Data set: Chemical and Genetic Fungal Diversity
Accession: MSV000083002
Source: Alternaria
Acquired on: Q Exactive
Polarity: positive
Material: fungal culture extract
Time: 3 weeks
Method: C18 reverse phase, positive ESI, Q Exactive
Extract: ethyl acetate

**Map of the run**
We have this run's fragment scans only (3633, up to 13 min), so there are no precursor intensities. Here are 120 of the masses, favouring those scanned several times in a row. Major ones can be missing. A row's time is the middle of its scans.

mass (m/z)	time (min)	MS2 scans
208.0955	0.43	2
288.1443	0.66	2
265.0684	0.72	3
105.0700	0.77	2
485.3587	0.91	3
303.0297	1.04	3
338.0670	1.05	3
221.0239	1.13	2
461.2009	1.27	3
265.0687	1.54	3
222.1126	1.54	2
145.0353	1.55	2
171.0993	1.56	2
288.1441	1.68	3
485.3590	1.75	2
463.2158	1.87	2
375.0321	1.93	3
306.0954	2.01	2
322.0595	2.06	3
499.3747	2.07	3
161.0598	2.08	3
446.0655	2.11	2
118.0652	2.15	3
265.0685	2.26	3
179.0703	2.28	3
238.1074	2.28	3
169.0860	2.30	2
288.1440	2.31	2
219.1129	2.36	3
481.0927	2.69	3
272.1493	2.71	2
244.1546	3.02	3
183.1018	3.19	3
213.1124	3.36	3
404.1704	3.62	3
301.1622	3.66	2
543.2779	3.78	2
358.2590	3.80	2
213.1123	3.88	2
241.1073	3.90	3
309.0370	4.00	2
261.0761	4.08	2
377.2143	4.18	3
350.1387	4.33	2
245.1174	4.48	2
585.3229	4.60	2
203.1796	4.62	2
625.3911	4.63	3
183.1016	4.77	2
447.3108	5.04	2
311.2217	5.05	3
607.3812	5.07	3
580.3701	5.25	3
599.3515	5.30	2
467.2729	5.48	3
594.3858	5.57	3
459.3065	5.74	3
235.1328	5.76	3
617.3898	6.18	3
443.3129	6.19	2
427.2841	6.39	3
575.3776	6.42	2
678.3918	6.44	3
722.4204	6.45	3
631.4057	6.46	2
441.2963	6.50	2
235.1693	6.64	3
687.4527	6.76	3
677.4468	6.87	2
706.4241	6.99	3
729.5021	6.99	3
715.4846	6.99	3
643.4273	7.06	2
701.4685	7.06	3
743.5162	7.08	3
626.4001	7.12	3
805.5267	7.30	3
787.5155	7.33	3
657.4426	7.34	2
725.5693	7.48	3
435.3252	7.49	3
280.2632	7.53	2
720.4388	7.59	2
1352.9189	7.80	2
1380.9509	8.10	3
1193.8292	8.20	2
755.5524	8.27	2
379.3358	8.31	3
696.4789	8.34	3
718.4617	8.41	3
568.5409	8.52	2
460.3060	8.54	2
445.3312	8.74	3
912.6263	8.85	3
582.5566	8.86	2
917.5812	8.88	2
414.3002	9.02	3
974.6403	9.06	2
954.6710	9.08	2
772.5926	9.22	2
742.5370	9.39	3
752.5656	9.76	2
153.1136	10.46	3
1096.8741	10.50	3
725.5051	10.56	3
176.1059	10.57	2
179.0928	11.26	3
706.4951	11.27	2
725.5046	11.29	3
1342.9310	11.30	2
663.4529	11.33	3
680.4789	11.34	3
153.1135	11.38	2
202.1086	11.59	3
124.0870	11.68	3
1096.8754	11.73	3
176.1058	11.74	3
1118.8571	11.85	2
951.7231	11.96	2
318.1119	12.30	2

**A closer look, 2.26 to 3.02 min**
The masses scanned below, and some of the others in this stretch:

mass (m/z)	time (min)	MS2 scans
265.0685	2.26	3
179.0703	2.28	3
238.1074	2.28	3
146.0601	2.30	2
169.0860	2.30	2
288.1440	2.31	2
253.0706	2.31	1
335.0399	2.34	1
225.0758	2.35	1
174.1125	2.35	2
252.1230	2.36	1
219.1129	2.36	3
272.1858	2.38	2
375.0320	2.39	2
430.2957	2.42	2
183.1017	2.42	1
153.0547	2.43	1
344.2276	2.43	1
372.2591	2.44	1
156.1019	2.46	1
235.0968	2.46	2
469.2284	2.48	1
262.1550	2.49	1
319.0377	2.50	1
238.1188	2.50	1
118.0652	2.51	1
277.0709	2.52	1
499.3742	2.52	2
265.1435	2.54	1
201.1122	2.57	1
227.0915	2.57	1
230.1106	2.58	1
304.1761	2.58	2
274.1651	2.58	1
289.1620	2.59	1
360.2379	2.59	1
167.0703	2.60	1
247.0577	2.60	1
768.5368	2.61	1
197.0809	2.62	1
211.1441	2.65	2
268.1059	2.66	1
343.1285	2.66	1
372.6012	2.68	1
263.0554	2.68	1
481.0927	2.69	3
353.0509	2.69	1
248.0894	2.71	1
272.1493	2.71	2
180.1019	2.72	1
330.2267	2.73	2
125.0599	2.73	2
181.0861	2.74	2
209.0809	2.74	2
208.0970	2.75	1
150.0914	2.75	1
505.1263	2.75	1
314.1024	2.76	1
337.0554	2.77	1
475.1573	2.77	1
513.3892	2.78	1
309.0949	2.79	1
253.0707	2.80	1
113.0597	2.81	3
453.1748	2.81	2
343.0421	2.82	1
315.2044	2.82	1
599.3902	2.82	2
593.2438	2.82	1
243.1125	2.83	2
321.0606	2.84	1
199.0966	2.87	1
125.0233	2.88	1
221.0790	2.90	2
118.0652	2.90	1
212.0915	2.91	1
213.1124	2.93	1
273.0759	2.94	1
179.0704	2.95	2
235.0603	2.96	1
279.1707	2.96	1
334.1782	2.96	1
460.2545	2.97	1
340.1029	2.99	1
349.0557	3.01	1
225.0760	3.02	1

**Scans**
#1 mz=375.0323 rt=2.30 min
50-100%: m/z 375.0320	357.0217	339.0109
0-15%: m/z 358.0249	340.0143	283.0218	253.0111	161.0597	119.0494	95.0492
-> C15H12NaO10+; most likely C15H12O10 as [M+Na]+. No structure assigned.
Peak assignments:
- 95.0492 = C6H7O+
- 119.0494 = C8H7O+
- 161.0597 = C10H9O2+
- 283.0218 = C13H8NaO6+ (C2H4O4 lost)
- 357.0217 = C15H10NaO9+ (H2O lost)
- 375.0320 = C15H12NaO10+ (precursor)

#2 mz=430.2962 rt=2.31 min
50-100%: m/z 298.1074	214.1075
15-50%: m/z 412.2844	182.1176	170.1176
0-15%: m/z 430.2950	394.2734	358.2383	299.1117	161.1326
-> [M+H]+ of C26H39NO4, probably CCC(C)c1c(O)c(C(=O)C2C3C(C)CC(C)CC3C=CC2C2(C)OC2C)c(O)n1C.
Peak assignments:
- 161.1326 = C12H17+
- 170.1176 = C9H16NO2+ from *c1c(O)c(C(C)CC)n(C)c1O
- 182.1176 = C10H16NO2+
- 214.1075 = C10H16NO4+
- 358.2383 = C22H32NO3+ from *C1C=CC2CC(C)CC(C)C2C1C(=O)c1c(O)c(C(C)CC)n(C)c1O
- 394.2734 = C26H36NO2+ (2 H2O lost)
- 412.2844 = C26H38NO3+ (H2O lost)
- 430.2950 = C26H40NO4+ (precursor)
Possible structures for C26H39NO4 [M+H]+ (probability):
- CCC(C)c1c(O)c(C(=O)C2C3C(C)CC(C)CC3C=CC2C2(C)OC2C)c(O)n1C: 0.70
- C=C(C(C)O)C1C=CC2CC(C)CC(C)C2C1C(O)=C1C(=O)C(C(C)CC)N(C)C1=O: 0.08
- CC1=CC2CC(C)CC(C)C2C(C(=O)C2=C(O)C(C(C)C)N(C)C2=O)C1C1(C)OC1C: 0.03
- something else: 0.19

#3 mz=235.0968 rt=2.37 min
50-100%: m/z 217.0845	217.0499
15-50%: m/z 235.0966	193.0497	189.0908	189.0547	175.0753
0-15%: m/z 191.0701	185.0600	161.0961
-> C13H15O4+; most likely C13H14O4 as [M+H]+. No structure assigned.

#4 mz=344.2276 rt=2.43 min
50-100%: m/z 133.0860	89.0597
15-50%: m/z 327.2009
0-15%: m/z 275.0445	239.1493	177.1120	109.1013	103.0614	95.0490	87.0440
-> heptaethylene glycol, OCCOCCOCCOCCOCCOCCOCCO; C14H30O8, [M+NH4]+. No standard was run. Likely class: Organooxygen compounds.
Peak assignments:
- 89.0597 = C4H9O2+ from *CCOCCO
- 109.1013 = C8H13+
- 133.0860 = C6H13O3+ from *CCOCCOCCO
- 177.1120 = C8H17O4+ from *CCOCCOCCOCCO
- 327.2009 = C14H31O8+ (NH3 lost)
Possible structures for C14H30O8 [M+NH4]+ (probability):
- heptaethylene glycol, OCCOCCOCCOCCOCCOCCOCCO: 0.96
- something else: 0.04

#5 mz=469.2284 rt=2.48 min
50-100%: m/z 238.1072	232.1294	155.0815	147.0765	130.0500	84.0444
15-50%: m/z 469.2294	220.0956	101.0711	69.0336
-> C21H33N4O8+; most likely C21H32N4O8 as [M+H]+. No structure assigned.
Peak assignments:
- 69.0336 = C4H5O+
- 84.0444 = C4H6NO+
- 101.0711 = C4H9N2O+
- 130.0500 = C5H8NO3+
- 147.0765 = C5H11N2O3+
- 155.0815 = C7H11N2O2+
- 220.0956 = C10H12N4O2+•
- 232.1294 = C9H18N3O4+
- 238.1072 = C12H16NO4+
- 469.2294 = C21H33N4O8+ (precursor)

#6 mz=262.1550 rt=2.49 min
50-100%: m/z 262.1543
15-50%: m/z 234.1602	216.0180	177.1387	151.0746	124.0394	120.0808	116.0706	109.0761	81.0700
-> Losses from the precursor: CO to 234.1602. Small ions: 124.0394 C6H6NO2+, 120.0808 C8H10N+, 116.0706 C5H10NO2+, 109.0761 C6H9N2+, 81.0700 C6H9+. Ranked ion formulas (unconfirmed): C14H20N3O2+ 0.44. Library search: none.

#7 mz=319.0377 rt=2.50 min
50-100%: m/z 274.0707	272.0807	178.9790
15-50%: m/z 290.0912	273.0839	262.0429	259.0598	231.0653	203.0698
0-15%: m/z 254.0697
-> Likely metal adduct ion.

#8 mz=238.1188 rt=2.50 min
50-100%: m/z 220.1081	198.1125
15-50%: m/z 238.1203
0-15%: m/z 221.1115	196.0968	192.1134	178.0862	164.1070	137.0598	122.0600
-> Best ion formula, uncertain: C11H16N3O3+.
Peak assignments:
- 122.0600 = C7H8NO+
- 137.0598 = C8H9O2+
- 164.1070 = C10H14NO+ (CH2N2O2 lost)
- 178.0862 = C10H12NO2+ (CH4N2O lost)
- 192.1134 = C10H14N3O+ (CH2O2 lost)
- 196.0968 = C10H14NO3+ (CH2N2 lost)
- 198.1125 = C10H16NO3+ (CN2 lost)
- 220.1081 = C11H14N3O2+ (H2O lost)
- 238.1203 = C11H16N3O3+ (precursor)

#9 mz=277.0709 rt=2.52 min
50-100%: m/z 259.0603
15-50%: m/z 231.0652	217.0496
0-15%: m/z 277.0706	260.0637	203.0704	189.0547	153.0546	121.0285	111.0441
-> C14H13O6+; most likely C14H12O6 as [M+H]+. No structure assigned.
Peak assignments:
- 111.0441 = C6H7O2+
- 121.0285 = C7H5O2+
- 153.0546 = C8H9O3+
- 189.0547 = C11H9O3+ (C3H4O3 lost)
- 203.0704 = C12H11O3+ (C2H2O3 lost)
- 217.0496 = C12H9O4+ (C2H4O2 lost)
- 231.0652 = C13H11O4+ (CH2O2 lost)
- 259.0603 = C14H11O5+ (H2O lost)
- 277.0706 = C14H13O6+ (precursor)

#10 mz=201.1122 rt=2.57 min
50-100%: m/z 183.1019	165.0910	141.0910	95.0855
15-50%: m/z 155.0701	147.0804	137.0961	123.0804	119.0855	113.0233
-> Ion formula C10H17O4+; adduct and structure open.
Peak assignments:
- 95.0855 = C7H11+
- 113.0233 = C5H5O3+ (C5H12O lost)
- 119.0855 = C9H11+
- 123.0804 = C8H11O+ (C2H6O3 lost)
- 137.0961 = C9H13O+ (CH2O2 + H2O lost)
- 141.0910 = C8H13O2+ (C2H4O2 lost)
- 147.0804 = C10H11O+ (3 H2O lost)
- 155.0701 = C8H11O3+ (C2H6O lost)
- 165.0910 = C10H13O2+ (2 H2O lost)
- 183.1019 = C10H15O3+ (H2O lost)

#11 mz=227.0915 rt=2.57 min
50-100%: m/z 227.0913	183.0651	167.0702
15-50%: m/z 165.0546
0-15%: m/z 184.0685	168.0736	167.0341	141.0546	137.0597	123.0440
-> Ion formula C11H15O5+; adduct and structure open.
Peak assignments:
- 123.0440 = C7H7O2+
- 165.0546 = C9H9O3+ (C2H6O2 lost)
- 167.0702 = C9H11O3+ (C2H4O2 lost)
- 183.0651 = C9H11O4+ (C2H4O lost)
- 227.0913 = C11H15O5+ (precursor)

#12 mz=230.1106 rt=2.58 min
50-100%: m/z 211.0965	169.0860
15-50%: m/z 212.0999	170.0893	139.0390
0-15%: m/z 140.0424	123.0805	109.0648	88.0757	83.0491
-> C11H17O5+; most likely C11H16O5 as [M+H]+. No structure assigned. The selected precursor is its M+1 isotope peak.

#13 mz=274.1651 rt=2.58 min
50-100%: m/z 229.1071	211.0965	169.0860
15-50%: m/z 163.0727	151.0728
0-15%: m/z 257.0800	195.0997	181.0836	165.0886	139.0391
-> Best ion formula, uncertain: C13H24NO5+.
Peak assignments:
- 139.0391 = C7H7O3+
- 169.0860 = C9H13O3+
- 211.0965 = C11H15O4+
- 229.1071 = C11H17O5+ (C2H7N lost)

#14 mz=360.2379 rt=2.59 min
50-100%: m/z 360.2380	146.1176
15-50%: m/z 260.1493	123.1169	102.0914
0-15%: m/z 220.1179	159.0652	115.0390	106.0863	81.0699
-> C18H34NO6+; most likely C18H33NO6 as [M+H]+. No structure assigned. Likely class: Fatty Acyls.
Peak assignments:
- 81.0699 = C6H9+
- 102.0914 = C5H12NO+
- 106.0863 = C4H12NO2+
- 115.0390 = C5H7O3+
- 123.1169 = C9H15+
- 146.1176 = C7H16NO2+
- 159.0652 = C7H11O4+
- 220.1179 = C9H18NO5+
- 260.1493 = C12H22NO5+
- 360.2380 = C18H34NO6+ (precursor)
Possible structures for C18H33NO6 [M+H]+ (probability):
- COC(=O)CCC(=O)OCCOCCN1C(C)(C)CC(O)CC1(C)C (in silico): 0.13
- COC(=O)CCC(=O)OC1CC(C)(C)N(OCC(C)(C)O)C(C)(C)C1: 0.07
- something else: 0.80

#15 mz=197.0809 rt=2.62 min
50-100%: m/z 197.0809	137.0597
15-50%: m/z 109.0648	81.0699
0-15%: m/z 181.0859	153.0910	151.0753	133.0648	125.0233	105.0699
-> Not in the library, but it fragments like Terrein (CCCC1CC(=O)C(=O)C1=O) offset by +42.0106 = +C2H2O. So [M+H]+ of C10H12O4. The link is tentative.
Peak assignments:
- 81.0699 = C6H9+
- 109.0648 = C7H9O+ (C3H4O3 lost)
- 133.0648 = C9H9O+ (CH2O2 + H2O lost)
- 137.0597 = C8H9O2+ (C2H4O2 lost)
- 151.0753 = C9H11O2+ (CH2O2 lost)
- 197.0809 = C10H13O4+ (precursor)

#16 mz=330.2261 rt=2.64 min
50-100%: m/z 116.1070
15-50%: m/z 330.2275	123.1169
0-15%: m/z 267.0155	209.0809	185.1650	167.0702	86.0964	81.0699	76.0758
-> C17H32NO5+; most likely C17H31NO5 as [M+H]+. No structure assigned. Likely class: Fatty Acyls.
Peak assignments:
- 76.0758 = C3H10NO+
- 81.0699 = C6H9+
- 86.0964 = C5H12N+
- 116.1070 = C6H14NO+
- 123.1169 = C9H15+
- 167.0702 = C9H11O3+
- 330.2275 = C17H32NO5+ (precursor)
Possible structures for C17H31NO5 [M+H]+ (probability):
- COCCN1C(C)(C)CC(OC(=O)CCCC(=O)O)CC1(C)C (in silico): 0.09
- COCCN1C(C)(C)CC(OC(=O)CCC(=O)OC)CC1(C)C (in silico): 0.06
- something else: 0.85

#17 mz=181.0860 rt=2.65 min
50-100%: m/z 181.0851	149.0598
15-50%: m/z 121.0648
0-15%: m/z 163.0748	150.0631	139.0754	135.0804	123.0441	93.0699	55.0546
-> Ion formula C10H13O3+; adduct and structure open.
Peak assignments:
- 55.0546 = C4H7+
- 93.0699 = C7H9+ (C3H4O3 lost)
- 121.0648 = C8H9O+ (C2H4O2 lost)
- 123.0441 = C7H7O2+ (C3H6O lost)
- 135.0804 = C9H11O+ (CH2O2 lost)
- 139.0754 = C8H11O2+ (C2H2O lost)
- 149.0598 = C9H9O2+ (CH4O lost)
- 163.0748 = C10H11O2+ (H2O lost)
- 181.0851 = C10H13O3+ (precursor)

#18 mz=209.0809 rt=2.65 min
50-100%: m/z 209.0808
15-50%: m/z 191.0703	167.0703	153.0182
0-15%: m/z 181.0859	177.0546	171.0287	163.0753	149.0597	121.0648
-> Ion formula C11H13O4+; adduct and structure open.
Peak assignments:
- 121.0648 = C8H9O+ (C3H4O3 lost)
- 149.0597 = C9H9O2+ (C2H4O2 lost)
- 153.0182 = C7H5O4+ (C4H8 lost)
- 163.0753 = C10H11O2+ (CH2O2 lost)
- 167.0703 = C9H11O3+ (C2H2O lost)
- 177.0546 = C10H9O3+ (CH4O lost)
- 181.0859 = C10H13O3+ (CO lost)
- 191.0703 = C11H11O3+ (H2O lost)
- 209.0808 = C11H13O4+ (precursor)

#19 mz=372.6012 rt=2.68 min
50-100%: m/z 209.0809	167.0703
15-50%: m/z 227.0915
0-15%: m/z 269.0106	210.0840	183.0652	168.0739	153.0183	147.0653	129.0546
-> Small ions: 147.0653 C6H11O4+, 129.0546 C6H9O3+. No confident formula. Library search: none.

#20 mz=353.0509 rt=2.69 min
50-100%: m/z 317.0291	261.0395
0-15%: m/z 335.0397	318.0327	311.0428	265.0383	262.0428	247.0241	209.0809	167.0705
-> Best ion formula, uncertain: C15H13O10+.
Peak assignments:
- 247.0241 = C12H7O6+
- 261.0395 = C13H9O6+ (C2H4O4 lost)
- 317.0291 = C15H9O8+ (2 H2O lost)
- 335.0397 = C15H11O9+ (H2O lost)

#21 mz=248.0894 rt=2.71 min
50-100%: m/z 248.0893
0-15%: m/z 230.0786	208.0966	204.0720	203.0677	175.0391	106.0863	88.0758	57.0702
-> C11H15NNaO4+; most likely C11H15NO4 as [M+Na]+. No structure assigned.
Peak assignments:
- 57.0702 = C4H9+
- 88.0758 = C4H10NO+
- 106.0863 = C4H12NO2+
- 175.0391 = C10H7O3+
- 203.0677 = C10H12NaO3+ (CH3NO lost)
- 208.0966 = C11H14NO3+ (HNaO lost)
- 230.0786 = C11H13NNaO3+ (H2O lost)
- 248.0893 = C11H15NNaO4+ (precursor)

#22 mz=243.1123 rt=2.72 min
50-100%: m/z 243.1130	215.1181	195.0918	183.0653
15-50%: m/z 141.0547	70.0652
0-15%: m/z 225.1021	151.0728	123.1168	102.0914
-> Best ion formula, uncertain: C14H15N2O2+.
Peak assignments:
- 70.0652 = C4H8N+
- 195.0918 = C13H11N2+ (CH4O2 lost)
- 215.1181 = C13H15N2O+ (CO lost)
- 225.1021 = C14H13N2O+ (H2O lost)
- 243.1130 = C14H15N2O2+ (precursor)

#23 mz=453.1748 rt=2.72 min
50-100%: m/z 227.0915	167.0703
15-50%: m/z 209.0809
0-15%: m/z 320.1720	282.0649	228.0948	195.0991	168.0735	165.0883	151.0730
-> Best ion formula, uncertain: C22H29O10+.
Peak assignments:
- 167.0703 = C9H11O3+
- 209.0809 = C11H13O4+
- 227.0915 = C11H15O5+

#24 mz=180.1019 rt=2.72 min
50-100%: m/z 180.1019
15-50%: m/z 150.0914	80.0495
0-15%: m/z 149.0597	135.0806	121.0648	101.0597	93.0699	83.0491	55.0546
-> Ion formula C10H14NO2+; adduct and structure open.
Peak assignments:
- 55.0546 = C4H7+
- 80.0495 = C5H6N+
- 83.0491 = C5H7O+ (C5H7NO lost)
- 93.0699 = C7H9+ (C3H5NO2 lost)
- 101.0597 = C5H9O2+ (C5H5N lost)
- 121.0648 = C8H9O+ (C2H5NO lost)
- 135.0806 = C9H11O+ (CH3NO lost)
- 149.0597 = C9H9O2+ (CH5N lost)
- 150.0914 = C9H12NO+ (CH2O lost)
- 180.1019 = C10H14NO2+ (precursor)

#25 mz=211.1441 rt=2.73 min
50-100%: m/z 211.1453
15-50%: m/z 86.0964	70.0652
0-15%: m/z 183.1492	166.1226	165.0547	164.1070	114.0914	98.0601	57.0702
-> Level 3: C11H18N2O2 | [M+H]+ | Cyclo(proline-leucine) or isomer | CC(C)CC1NC(=O)C2CCCN2C1=O.
Peak assignments:
- 70.0652 = C4H8N+
- 86.0964 = C5H12N+
- 98.0601 = C5H8NO+
- 114.0914 = C6H12NO+ (C5H7NO lost)
- 183.1492 = C10H19N2O+ (CO lost)
- 211.1453 = C11H19N2O2+ (precursor)

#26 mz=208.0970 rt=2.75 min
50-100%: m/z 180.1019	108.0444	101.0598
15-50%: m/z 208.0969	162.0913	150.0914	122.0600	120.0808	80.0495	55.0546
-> Ion formula C11H14NO3+; adduct and structure open.
Peak assignments:
- 55.0546 = C4H7+
- 80.0495 = C5H6N+
- 101.0598 = C5H9O2+
- 108.0444 = C6H6NO+
- 120.0808 = C8H10N+ (C3H4O3 lost)
- 122.0600 = C7H8NO+ (C4H6O2 lost)
- 150.0914 = C9H12NO+ (C2H2O2 lost)
- 162.0913 = C10H12NO+ (CH2O2 lost)
- 180.1019 = C10H14NO2+ (CO lost)
- 208.0969 = C11H14NO3+ (precursor)
Possible structures (probability):
- 5-[2-formyl-5-(hydroxymethyl)pyrrol-1-yl]pentanoic acid, O=Cc1ccc(CO)n1CCCCC(=O)O as [M+H-H2O]+ (in silico): 0.06
- CC(C)C1C(=O)OCc2ccc(C=O)n21 as [M+H]+: 0.06
- CC(CC(=O)O)Cn1c(C=O)ccc1CO as [M+H-H2O]+ (in silico): 0.03
- something else: 0.85

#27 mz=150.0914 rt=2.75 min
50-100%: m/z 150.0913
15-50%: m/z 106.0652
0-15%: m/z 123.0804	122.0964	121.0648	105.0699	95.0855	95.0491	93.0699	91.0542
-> Ion formula C9H12NO+; adduct and structure open.
Peak assignments:
- 91.0542 = C7H7+ (C2H5NO lost)
- 93.0699 = C7H9+ (C2H3NO lost)
- 95.0491 = C6H7O+ (C3H5N lost)
- 95.0855 = C7H11+ (C2HNO lost)
- 105.0699 = C8H9+ (CH3NO lost)
- 106.0652 = C7H8N+ (C2H4O lost)
- 121.0648 = C8H9O+ (CH3N lost)
- 122.0964 = C8H12N+ (CO lost)
- 123.0804 = C8H11O+ (HCN lost)
- 150.0913 = C9H12NO+ (precursor)

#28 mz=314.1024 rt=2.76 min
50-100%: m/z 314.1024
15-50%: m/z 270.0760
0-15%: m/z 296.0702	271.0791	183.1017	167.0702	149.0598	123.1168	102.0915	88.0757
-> Best ion formula, uncertain: C17H16NO5+.
Peak assignments:
- 149.0598 = C9H9O2+
- 167.0702 = C9H11O3+
- 270.0760 = C15H12NO4+ (C2H4O lost)
- 314.1024 = C17H16NO5+ (precursor)

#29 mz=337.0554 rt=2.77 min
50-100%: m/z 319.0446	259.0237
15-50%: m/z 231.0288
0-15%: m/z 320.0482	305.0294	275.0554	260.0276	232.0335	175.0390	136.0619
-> C15H13O9+; most likely C15H12O9 as [M+H]+. No structure assigned.
Peak assignments:
- 175.0390 = C10H7O3+
- 231.0288 = C12H7O5+
- 259.0237 = C13H7O6+ (C2H6O3 lost)
- 275.0554 = C14H11O6+ (CH2O3 lost)
- 319.0446 = C15H11O8+ (H2O lost)

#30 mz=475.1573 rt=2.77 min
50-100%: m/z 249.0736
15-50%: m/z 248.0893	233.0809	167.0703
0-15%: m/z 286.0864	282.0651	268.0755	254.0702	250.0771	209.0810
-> Best ion formula, uncertain: C22H28NaO10+.
Peak assignments:
- 167.0703 = C9H11O3+
- 209.0810 = C11H13O4+
- 233.0809 = C13H13O4+
- 249.0736 = C11H14NaO5+

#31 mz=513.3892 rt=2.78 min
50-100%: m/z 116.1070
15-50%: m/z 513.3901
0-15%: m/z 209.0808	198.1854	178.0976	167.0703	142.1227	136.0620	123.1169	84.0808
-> Ion formula C28H53N2O6+; adduct and structure open.
Peak assignments:
- 84.0808 = C5H10N+
- 116.1070 = C6H14NO+
- 123.1169 = C9H15+
- 142.1227 = C8H16NO+
- 167.0703 = C9H11O3+
- 198.1854 = C12H24NO+
- 513.3901 = C28H53N2O6+ (precursor)

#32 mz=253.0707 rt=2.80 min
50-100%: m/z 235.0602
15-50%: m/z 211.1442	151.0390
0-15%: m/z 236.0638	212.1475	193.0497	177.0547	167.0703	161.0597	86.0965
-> Level 4: C12H12O6 | [M+H]+.
Peak assignments:
- 151.0390 = C8H7O3+
- 161.0597 = C10H9O2+ (C2H4O4 lost)
- 167.0703 = C9H11O3+ (C3H2O3 lost)
- 193.0497 = C10H9O4+ (C2H4O2 lost)
- 235.0602 = C12H11O5+ (H2O lost)

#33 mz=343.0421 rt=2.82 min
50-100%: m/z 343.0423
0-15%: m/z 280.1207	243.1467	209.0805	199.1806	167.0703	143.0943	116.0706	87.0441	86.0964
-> Small ions: 116.0706 C5H10NO2+, 87.0441 C4H7O2+, 86.0964 C5H12N+. Ranked ion formulas (unconfirmed): C13H15N2O5S2+ 0.34. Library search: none.

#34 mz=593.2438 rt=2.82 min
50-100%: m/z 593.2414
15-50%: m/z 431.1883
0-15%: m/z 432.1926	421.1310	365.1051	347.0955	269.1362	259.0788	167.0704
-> C24H42NaO15+; most likely C24H42O15 as [M+Na]+. No structure assigned.
Peak assignments:
- 167.0704 = C9H11O3+
- 269.1362 = C12H22NaO5+
- 347.0955 = C12H20NaO10+
- 365.1051 = C12H22NaO11+
- 421.1310 = C15H26NaO12+
- 431.1883 = C18H32NaO10+
- 593.2414 = C24H42NaO15+ (precursor)

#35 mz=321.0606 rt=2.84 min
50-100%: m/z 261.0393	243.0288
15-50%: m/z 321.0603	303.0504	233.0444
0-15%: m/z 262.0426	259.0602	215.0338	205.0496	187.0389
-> C15H13O8+; most likely C15H12O8 as [M+H]+. No structure assigned.
Peak assignments:
- 187.0389 = C11H7O3+
- 205.0496 = C11H9O4+
- 215.0338 = C12H7O4+
- 233.0444 = C12H9O5+ (C3H4O3 lost)
- 243.0288 = C13H7O5+ (C2H6O3 lost)
- 259.0602 = C14H11O5+ (CH2O3 lost)
- 261.0393 = C13H9O6+ (C2H4O2 lost)
- 303.0504 = C15H11O7+ (H2O lost)
- 321.0603 = C15H13O8+ (precursor)
Possible structures for C15H12O8 [M+H]+ (probability):
- COC(=O)C1OC(=O)c2c(cc3oc(C)cc(=O)c3c2O)C1O: 0.18
- COC(=O)C1(O)c2c(oc3cccc(O)c3c2=O)OC=CC1O (in silico): 0.03
- something else: 0.79

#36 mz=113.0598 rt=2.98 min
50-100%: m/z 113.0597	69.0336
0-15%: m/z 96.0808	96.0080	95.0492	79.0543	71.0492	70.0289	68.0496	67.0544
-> Ion formula C6H9O2+; adduct and structure open.
Peak assignments:
- 67.0544 = C5H7+ (CH2O2 lost)
- 69.0336 = C4H5O+ (C2H4O lost)
- 71.0492 = C4H7O+ (C2H2O lost)
- 95.0492 = C6H7O+ (H2O lost)
- 113.0597 = C6H9O2+ (precursor)
Possible structures for C6H10O3 [M+H-H2O]+ (probability):
- (Hydroxyethyl)methacrylate, C=C(C)C(=O)OCCO: 0.14
- something else: 0.86

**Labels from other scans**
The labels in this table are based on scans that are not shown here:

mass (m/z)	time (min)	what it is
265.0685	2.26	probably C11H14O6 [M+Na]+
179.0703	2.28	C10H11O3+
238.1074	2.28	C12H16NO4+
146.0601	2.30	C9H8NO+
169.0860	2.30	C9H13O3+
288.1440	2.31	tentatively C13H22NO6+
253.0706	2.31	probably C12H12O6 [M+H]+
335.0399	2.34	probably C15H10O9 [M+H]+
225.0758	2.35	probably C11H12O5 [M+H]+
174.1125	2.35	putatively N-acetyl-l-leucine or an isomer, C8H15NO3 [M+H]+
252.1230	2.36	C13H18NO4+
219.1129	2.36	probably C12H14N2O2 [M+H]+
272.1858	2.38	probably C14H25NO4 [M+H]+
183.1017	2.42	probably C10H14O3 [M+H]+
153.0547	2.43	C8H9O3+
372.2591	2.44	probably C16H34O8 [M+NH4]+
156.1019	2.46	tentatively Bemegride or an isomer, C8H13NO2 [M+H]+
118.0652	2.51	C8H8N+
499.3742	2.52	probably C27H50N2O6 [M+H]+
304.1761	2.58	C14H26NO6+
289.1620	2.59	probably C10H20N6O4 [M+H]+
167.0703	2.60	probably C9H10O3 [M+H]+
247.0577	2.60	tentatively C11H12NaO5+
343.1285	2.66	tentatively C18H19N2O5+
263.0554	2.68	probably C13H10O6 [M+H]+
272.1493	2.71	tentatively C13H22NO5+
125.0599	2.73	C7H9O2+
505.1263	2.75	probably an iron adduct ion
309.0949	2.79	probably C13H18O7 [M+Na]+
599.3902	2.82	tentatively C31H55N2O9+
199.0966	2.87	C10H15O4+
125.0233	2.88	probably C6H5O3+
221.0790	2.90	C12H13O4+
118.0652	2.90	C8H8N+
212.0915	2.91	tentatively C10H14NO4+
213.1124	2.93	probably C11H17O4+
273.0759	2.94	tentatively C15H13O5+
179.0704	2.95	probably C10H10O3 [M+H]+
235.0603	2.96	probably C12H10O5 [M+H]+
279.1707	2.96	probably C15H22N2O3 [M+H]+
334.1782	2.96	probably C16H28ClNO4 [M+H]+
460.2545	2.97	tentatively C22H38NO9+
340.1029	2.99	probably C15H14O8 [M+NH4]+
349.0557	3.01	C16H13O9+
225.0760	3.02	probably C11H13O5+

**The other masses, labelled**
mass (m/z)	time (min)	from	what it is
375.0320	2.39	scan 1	probably C15H12O10 [M+Na]+
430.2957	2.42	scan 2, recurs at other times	likely CCC(C)c1c(O)c(C(=O)C2C3C(C)CC(C)CC3C=CC2C2(C)OC2C)c(O)n1C, C26H39NO4 [M+H]+ (perhaps background, or a peak's tail)
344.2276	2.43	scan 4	heptaethylene glycol, C14H30O8 [M+NH4]+, usually a lab contaminant
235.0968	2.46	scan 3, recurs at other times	probably C13H14O4 [M+H]+ (perhaps background, or a peak's tail)
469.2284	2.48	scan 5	probably C21H32N4O8 [M+H]+
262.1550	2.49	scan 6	unlabelled
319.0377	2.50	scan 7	probably a metal adduct ion
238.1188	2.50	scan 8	tentatively C11H16N3O3+
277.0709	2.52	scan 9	probably C14H12O6 [M+H]+
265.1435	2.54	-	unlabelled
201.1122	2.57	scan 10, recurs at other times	C10H17O4+ (perhaps background, or a peak's tail)
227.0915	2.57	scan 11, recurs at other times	C11H15O5+ (perhaps background, or a peak's tail)
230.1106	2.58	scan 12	perhaps an isotope peak of C11H17O5+
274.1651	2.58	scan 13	tentatively C13H24NO5+
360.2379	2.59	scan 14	probably C18H33NO6 [M+H]+
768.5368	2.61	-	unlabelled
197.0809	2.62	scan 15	probably C10H12O4 [M+H]+
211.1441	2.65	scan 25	tentatively Cyclo(proline-leucine) or an isomer, C11H18N2O2 [M+H]+
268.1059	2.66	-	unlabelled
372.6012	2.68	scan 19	unlabelled
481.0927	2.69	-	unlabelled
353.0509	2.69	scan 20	tentatively C15H13O10+
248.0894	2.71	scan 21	probably C11H15NO4 [M+Na]+
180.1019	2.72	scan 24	C10H14NO2+
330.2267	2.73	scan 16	probably C17H31NO5 [M+H]+
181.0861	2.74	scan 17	C10H13O3+
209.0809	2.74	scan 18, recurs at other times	C11H13O4+ (perhaps background, or a peak's tail)
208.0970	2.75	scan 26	C11H14NO3+
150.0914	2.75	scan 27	C9H12NO+
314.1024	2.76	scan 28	tentatively C17H16NO5+
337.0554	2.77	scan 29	probably C15H12O9 [M+H]+
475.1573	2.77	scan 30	tentatively C22H28NaO10+
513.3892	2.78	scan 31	C28H53N2O6+
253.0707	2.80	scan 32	probably C12H12O6 [M+H]+
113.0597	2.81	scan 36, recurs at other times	C6H9O2+ (perhaps background, or a peak's tail)
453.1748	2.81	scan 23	tentatively C22H29O10+
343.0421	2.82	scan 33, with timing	probably [M+Na]+ of the molecule that gives 321.0606 (C15H12O8)
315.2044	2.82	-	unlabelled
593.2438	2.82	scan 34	probably C24H42O15 [M+Na]+
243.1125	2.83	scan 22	tentatively C14H15N2O2+
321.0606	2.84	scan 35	probably C15H12O8 [M+H]+

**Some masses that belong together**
- At 2.84 min, 2 masses probably come from one molecule, C15H12O8: 321.0606 [M+H]+ and 343.0421 [M+Na]+.